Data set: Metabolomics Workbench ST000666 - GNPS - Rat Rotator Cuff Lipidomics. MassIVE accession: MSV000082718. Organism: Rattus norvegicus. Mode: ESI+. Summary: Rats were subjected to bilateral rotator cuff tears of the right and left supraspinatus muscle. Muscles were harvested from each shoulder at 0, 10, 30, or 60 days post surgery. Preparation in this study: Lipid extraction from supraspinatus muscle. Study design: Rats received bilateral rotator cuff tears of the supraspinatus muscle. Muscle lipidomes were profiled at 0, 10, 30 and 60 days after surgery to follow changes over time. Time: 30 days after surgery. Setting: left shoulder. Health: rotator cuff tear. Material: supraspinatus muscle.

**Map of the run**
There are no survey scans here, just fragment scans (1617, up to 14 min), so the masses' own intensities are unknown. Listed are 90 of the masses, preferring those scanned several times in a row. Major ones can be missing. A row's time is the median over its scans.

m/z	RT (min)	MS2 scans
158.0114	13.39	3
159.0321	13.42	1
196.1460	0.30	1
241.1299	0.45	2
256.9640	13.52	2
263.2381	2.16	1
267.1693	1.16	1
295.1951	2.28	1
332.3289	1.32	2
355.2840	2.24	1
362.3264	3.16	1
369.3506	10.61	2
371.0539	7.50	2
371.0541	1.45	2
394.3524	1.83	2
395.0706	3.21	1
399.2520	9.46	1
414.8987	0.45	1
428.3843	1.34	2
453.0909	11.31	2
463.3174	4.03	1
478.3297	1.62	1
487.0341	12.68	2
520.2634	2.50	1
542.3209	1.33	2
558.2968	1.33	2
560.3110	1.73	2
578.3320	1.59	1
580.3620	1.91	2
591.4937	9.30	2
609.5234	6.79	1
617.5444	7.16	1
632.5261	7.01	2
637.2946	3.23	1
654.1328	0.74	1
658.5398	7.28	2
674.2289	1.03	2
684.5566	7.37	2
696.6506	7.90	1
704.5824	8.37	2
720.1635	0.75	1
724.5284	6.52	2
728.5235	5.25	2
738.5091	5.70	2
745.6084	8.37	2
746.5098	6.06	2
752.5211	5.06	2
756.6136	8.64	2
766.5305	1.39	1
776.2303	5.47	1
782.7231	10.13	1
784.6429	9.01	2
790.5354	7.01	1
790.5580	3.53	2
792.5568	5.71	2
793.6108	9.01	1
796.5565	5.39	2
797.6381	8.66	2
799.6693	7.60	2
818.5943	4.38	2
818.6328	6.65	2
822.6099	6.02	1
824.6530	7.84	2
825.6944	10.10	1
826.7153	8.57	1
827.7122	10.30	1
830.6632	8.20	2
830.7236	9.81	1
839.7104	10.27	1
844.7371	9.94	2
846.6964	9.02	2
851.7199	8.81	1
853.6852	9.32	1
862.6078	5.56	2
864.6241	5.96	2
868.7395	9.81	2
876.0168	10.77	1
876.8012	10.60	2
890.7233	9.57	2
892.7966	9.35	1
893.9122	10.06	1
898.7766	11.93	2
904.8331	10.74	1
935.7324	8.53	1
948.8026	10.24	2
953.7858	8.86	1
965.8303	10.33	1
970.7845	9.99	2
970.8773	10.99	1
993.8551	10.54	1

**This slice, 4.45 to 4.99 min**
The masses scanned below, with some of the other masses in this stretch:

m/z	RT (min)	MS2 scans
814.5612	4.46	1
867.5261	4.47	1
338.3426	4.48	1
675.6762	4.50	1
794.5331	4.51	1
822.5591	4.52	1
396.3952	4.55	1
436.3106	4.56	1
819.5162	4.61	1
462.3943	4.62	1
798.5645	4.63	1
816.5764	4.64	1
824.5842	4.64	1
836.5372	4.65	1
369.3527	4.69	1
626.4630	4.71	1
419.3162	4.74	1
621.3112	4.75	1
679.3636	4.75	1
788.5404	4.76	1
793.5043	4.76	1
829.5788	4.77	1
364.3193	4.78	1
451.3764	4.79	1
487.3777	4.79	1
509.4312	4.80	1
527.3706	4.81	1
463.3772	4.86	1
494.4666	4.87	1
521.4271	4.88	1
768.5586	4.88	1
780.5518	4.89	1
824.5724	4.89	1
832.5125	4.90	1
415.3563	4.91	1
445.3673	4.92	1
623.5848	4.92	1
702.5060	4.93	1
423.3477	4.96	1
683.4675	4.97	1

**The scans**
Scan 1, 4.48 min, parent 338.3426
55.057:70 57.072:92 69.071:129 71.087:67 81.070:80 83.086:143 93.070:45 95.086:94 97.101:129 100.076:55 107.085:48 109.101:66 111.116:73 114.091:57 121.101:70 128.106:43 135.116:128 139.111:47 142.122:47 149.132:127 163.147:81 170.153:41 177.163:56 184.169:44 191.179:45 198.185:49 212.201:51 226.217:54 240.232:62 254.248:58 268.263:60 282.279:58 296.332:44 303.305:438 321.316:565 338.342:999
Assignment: [M+H]+ of FA 22:1 amide, C22H43NO; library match, given at the level the spectrum supports.
Annotated peaks:
  338.342 = C22H44NO+ precursor
  321.316 = C22H41O+ (NH3 lost)
  303.305 = C22H39+ (H2O + NH3 lost)
  254.248 = C16H32NO+ (C6H12 lost)
  240.232 = C15H30NO+ (C7H14 lost)
  226.217 = C14H28NO+
  212.201 = C13H26NO+
  198.185 = C12H24NO+
  184.169 = C11H22NO+
  177.163 = C13H21+
  170.153 = C10H20NO+
  163.147 = C12H19+
  149.132 = C11H17+
  142.122 = C8H16NO+
  135.116 = C10H15+
  128.106 = C7H14NO+
  121.101 = C9H13+
  114.091 = C6H12NO+
  111.116 = C8H15+
  109.101 = C8H13+
  107.085 = C8H11+
  100.076 = C5H10NO+
  97.101 = C7H13+
  95.086 = C7H11+
  93.070 = C7H9+
  83.086 = C6H11+
  81.070 = C6H9+

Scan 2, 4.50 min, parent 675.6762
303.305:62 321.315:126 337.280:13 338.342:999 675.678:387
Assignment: Appears at about the same time as scan 1, and together they fit one molecule, C22H43NO, as [M+H]+ there and [2M+H]+ here. So this ion is probably C44H87N2O2+.
Annotated peaks:
  675.678 = C44H87N2O2+ precursor
  338.342 = C22H44NO+
  321.315 = C22H41O+
  303.305 = C22H39+

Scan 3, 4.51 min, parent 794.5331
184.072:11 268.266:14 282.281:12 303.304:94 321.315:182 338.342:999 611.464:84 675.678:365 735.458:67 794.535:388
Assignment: A weak lead: PC 34:3;O, C42H78NO9P, [M+Na]+. A better scan would help confirm this. (p = 0.61).
Annotated peaks:
  794.535 = C42H78NNaO9P+ precursor
  735.458 = C39H69NaO9P+ (C3H9N lost)
  338.342 = C22H44NO+

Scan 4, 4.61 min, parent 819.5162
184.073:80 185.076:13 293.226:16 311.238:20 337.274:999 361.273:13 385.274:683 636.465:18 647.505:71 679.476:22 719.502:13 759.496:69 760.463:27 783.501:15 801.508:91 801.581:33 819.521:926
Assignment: Best ion formula, uncertain: C46H76O10P+.
Annotated peaks:
  819.521 = C46H76O10P+ precursor
  801.508 = C46H74O9P+ (H2O lost)
  759.496 = C44H72O8P+ (C2H4O2 lost)
  337.274 = C21H37O3+

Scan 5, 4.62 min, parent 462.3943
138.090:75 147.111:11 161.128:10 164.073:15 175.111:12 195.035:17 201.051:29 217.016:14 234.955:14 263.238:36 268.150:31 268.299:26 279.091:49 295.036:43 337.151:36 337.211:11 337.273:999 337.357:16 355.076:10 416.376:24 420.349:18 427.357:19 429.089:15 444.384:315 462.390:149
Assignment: Best ion formula, uncertain: C29H52NO3+. (p = 0.76).
Annotated peaks:
  462.390 = C29H52NO3+ precursor
  444.384 = C29H50NO2+ (H2O lost)
  337.273 = C21H37O3+

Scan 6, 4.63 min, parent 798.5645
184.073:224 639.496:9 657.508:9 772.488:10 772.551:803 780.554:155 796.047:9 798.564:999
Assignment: Likely formula C44H80NO9P ([M+H]+, ion C44H81NO9P+). (p = 0.73).
Annotated peaks:
  798.564 = C44H81NO9P+ precursor
  780.554 = C44H79NO8P+ (H2O lost)
  772.551 = C42H79NO9P+ (C2H2 lost)
  184.073 = C5H15NO4P+

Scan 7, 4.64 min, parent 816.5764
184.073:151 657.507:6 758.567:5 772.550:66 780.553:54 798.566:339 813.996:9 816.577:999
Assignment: Best ion formula, uncertain: C44H83NO10P+. This ion alone may not settle the call. (p = 0.55).
Annotated peaks:
  816.577 = C44H83NO10P+ precursor
  798.566 = C44H81NO9P+ (H2O lost)
  780.553 = C44H79NO8P+ (2 H2O lost)
  772.550 = C42H79NO9P+ (C2H4O lost)
  184.073 = C5H15NO4P+

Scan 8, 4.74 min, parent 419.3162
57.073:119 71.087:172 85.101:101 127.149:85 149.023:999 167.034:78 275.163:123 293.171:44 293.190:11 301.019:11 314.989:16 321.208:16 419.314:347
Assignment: Ion formula C26H43O4+; adduct and structure open. (p = 0.99). Likely class: Benzene and substituted derivatives.
Annotated peaks:
  419.314 = C26H43O4+ precursor
  275.163 = C17H23O3+
  167.034 = C8H7O4+
  149.023 = C8H5O3+
  127.149 = C9H19+
  85.101 = C6H13+

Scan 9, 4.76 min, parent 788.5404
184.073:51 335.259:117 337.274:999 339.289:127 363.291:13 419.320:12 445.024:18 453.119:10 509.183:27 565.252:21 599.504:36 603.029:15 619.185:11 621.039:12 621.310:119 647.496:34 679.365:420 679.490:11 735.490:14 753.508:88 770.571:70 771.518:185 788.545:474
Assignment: Likely formula C42H75O10P ([M+NH4]+, ion C42H79NO10P+). (p = 0.93).
Annotated peaks:
  788.545 = C42H79NO10P+ precursor
  771.518 = C42H76O10P+ (NH3 lost)
  753.508 = C42H74O9P+ (H2O + NH3 lost)
  339.289 = C21H39O3+
  337.274 = C21H37O3+
  335.259 = C21H35O3+
  184.073 = C5H15NO4P+

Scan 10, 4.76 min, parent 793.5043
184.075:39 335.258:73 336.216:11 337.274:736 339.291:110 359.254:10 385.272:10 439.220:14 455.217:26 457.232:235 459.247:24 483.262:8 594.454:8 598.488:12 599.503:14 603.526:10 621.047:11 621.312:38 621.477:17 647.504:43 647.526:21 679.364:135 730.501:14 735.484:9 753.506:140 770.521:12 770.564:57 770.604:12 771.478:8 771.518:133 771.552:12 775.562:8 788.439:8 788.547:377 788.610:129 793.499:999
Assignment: Best ion formula, uncertain: C42H75NaO10P+.
Annotated peaks:
  793.499 = C42H75NaO10P+ precursor
  339.291 = C21H39O3+
  337.274 = C21H37O3+
  335.258 = C21H35O3+

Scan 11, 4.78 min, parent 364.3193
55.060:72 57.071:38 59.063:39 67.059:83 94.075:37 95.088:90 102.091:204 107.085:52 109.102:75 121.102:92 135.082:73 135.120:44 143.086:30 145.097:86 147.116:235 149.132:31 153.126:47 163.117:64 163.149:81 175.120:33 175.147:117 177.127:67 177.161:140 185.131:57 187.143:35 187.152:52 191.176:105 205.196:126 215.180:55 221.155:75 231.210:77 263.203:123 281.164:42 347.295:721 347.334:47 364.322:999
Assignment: Fragments with one fitting formula: 163.149 C12H19+, 121.102 C9H13+, 107.085 C8H11+.

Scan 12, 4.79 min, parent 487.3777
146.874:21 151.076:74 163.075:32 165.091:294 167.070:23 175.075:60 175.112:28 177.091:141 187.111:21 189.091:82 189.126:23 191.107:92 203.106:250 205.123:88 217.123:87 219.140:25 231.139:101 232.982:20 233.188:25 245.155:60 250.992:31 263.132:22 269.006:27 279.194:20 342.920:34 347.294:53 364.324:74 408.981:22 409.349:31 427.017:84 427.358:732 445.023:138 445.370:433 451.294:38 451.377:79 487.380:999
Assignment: Ion formula C31H51O4+; adduct and structure open. (p = 1.00).
Annotated peaks:
  487.380 = C31H51O4+ precursor
  445.370 = C29H49O3+ (C2H2O lost)
  427.358 = C29H47O2+ (C2H4O2 lost)
  347.294 = C23H39O2+
  245.155 = C16H21O2+
  231.139 = C15H19O2+
  217.123 = C14H17O2+
  205.123 = C13H17O2+
  203.106 = C13H15O2+
  191.107 = C12H15O2+
  189.091 = C12H13O2+
  177.091 = C11H13O2+
  175.075 = C11H11O2+
  165.091 = C10H13O2+
  163.075 = C10H11O2+
  151.076 = C9H11O2+

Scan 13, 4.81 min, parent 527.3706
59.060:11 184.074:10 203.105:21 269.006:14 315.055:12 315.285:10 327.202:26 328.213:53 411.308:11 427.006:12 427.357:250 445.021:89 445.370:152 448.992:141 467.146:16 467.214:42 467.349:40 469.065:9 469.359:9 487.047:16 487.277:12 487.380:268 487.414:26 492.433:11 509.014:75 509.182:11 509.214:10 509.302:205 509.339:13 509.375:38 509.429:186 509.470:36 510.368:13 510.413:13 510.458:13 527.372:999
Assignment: Best ion formula, uncertain: C31H52NaO5+. This ion alone may not settle the call.

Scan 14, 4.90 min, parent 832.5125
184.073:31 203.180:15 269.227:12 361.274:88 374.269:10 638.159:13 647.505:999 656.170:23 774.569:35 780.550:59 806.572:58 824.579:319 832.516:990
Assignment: Level 3: PS 40:8 | C46H74NO10P | [M+H]+.
Annotated peaks:
  832.516 = C46H75NO10P+ precursor
  361.274 = C23H37O3+

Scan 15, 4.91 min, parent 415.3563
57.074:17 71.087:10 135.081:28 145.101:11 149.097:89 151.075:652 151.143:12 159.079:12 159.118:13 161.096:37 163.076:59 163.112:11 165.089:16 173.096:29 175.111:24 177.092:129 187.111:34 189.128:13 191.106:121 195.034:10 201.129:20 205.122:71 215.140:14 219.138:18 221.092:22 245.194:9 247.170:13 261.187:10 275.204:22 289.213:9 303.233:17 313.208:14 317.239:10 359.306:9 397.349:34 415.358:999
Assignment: Ion formula C28H47O2+; adduct and structure open. (p = 0.99).
Annotated peaks:
  415.358 = C28H47O2+ precursor
  397.349 = C28H45O+ (H2O lost)
  205.122 = C13H17O2+
  191.106 = C12H15O2+
  187.111 = C13H15O+
  177.092 = C11H13O2+
  173.096 = C12H13O+
  163.076 = C10H11O2+
  161.096 = C11H13O+
  151.075 = C9H11O2+
  149.097 = C10H13O+
  135.081 = C9H11O+

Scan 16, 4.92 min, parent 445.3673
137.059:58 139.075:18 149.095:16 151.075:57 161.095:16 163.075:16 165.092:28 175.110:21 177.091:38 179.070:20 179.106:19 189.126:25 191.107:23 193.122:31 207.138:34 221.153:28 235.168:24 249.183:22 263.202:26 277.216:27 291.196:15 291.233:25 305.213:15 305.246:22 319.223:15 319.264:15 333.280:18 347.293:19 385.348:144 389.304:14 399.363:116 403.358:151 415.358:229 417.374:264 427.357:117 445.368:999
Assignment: Ion formula C29H49O3+; adduct and structure open. (p = 0.97).
Annotated peaks:
  445.368 = C29H49O3+ precursor
  427.357 = C29H47O2+ (H2O lost)
  417.374 = C28H49O2+ (CO lost)
  415.358 = C28H47O2+ (CH2O lost)
  403.358 = C27H47O2+ (C2H2O lost)
  399.363 = C28H47O+ (CH2O2 lost)
  389.304 = C25H41O3+ (C4H8 lost)
  385.348 = C27H45O+ (C2H4O2 lost)
  347.293 = C23H39O2+ (C6H10O lost)
  333.280 = C22H37O2+
  319.264 = C21H35O2+
  305.246 = C20H33O2+
  305.213 = C19H29O3+
  291.233 = C19H31O2+
  291.196 = C18H27O3+
  277.216 = C18H29O2+
  263.202 = C17H27O2+
  221.153 = C14H21O2+
  207.138 = C13H19O2+
  193.122 = C12H17O2+
  191.107 = C12H15O2+
  179.106 = C11H15O2+
  179.070 = C10H11O3+
  177.091 = C11H13O2+
  165.092 = C10H13O2+
  163.075 = C10H11O2+
  151.075 = C9H11O2+
  149.095 = C10H13O+
  139.075 = C8H11O2+

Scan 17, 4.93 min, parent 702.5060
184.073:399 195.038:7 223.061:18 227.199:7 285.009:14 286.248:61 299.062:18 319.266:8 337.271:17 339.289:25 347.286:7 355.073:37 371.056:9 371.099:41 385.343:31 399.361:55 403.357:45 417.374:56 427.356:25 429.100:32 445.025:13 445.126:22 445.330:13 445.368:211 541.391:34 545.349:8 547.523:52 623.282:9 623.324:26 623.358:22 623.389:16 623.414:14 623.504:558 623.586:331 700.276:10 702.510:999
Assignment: phosphatidylcholine; PC 30:2; C38H72NO8P; [M+H]+.
Annotated peaks:
  702.510 = C38H73NO8P+ precursor
  445.368 = C29H49O3+
  417.374 = C28H49O2+
  403.357 = C27H47O2+
  399.361 = C28H47O+
  339.289 = C21H39O3+
  184.073 = C5H15NO4P+

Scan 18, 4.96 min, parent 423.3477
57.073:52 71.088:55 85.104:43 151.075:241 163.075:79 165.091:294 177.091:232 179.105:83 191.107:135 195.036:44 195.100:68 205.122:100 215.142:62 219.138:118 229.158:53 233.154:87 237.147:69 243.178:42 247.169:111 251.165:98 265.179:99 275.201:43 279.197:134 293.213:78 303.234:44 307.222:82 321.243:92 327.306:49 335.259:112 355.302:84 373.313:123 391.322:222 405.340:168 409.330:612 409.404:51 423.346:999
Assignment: Best ion formula, uncertain: C26H47O4+. (p = 0.69).
Annotated peaks:
  423.346 = C26H47O4+ precursor
  409.330 = C25H45O4+ (CH2 lost)
  391.322 = C25H43O3+ (CH4O lost)
  335.259 = C21H35O3+ (C5H12O lost)
  327.306 = C24H39+
  321.243 = C20H33O3+
  293.213 = C18H29O3+
  279.197 = C17H27O3+
  265.179 = C16H25O3+
  251.165 = C15H23O3+
  229.158 = C16H21O+
  219.138 = C14H19O2+
  215.142 = C15H19O+
  205.122 = C13H17O2+
  191.107 = C12H15O2+
  177.091 = C11H13O2+
  165.091 = C10H13O2+
  163.075 = C10H11O2+
  151.075 = C9H11O2+

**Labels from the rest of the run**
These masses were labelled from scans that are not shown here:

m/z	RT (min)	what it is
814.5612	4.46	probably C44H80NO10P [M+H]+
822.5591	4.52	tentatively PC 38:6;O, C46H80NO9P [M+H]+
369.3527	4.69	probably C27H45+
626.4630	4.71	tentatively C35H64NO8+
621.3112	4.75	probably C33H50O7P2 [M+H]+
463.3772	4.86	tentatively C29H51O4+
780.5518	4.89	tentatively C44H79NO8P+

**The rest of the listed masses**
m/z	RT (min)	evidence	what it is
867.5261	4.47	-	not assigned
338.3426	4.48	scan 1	putatively FA 22:1 amide, C22H43NO [M+H]+, usually a lab contaminant
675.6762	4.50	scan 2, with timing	probably [2M+H]+ of the molecule that gives 338.3426 (putatively FA 22:1 amide), usually a lab contaminant
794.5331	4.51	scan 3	tentatively PC 34:3;O, C42H78NO9P [M+Na]+
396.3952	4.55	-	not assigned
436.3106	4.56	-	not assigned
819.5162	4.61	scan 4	tentatively C46H76O10P+
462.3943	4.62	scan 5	tentatively C29H52NO3+
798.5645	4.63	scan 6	probably C44H80NO9P [M+H]+
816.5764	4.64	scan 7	tentatively C44H83NO10P+
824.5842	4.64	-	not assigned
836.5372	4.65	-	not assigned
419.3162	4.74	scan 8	C26H43O4+
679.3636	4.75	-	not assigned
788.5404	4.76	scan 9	probably C42H75O10P [M+NH4]+
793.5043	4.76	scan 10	tentatively C42H75NaO10P+
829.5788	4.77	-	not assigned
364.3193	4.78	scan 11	not assigned
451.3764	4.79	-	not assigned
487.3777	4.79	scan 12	C31H51O4+
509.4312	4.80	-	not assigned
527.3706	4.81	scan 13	tentatively C31H52NaO5+
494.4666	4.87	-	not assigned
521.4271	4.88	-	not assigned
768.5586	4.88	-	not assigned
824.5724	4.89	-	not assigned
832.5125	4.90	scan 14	PS 40:8, C46H74NO10P [M+H]+
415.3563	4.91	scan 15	C28H47O2+
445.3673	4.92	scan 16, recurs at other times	C29H49O3+ (perhaps background, or a peak's tail)
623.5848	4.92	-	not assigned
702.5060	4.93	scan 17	PC 30:2, C38H72NO8P [M+H]+
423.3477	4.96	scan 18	tentatively C26H47O4+
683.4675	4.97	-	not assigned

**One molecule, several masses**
- At 4.48 min, 2 masses probably come from one molecule, putatively FA 22:1 amide (C22H43NO), usually a lab contaminant: 338.3426 [M+H]+ and 675.6762 [2M+H]+.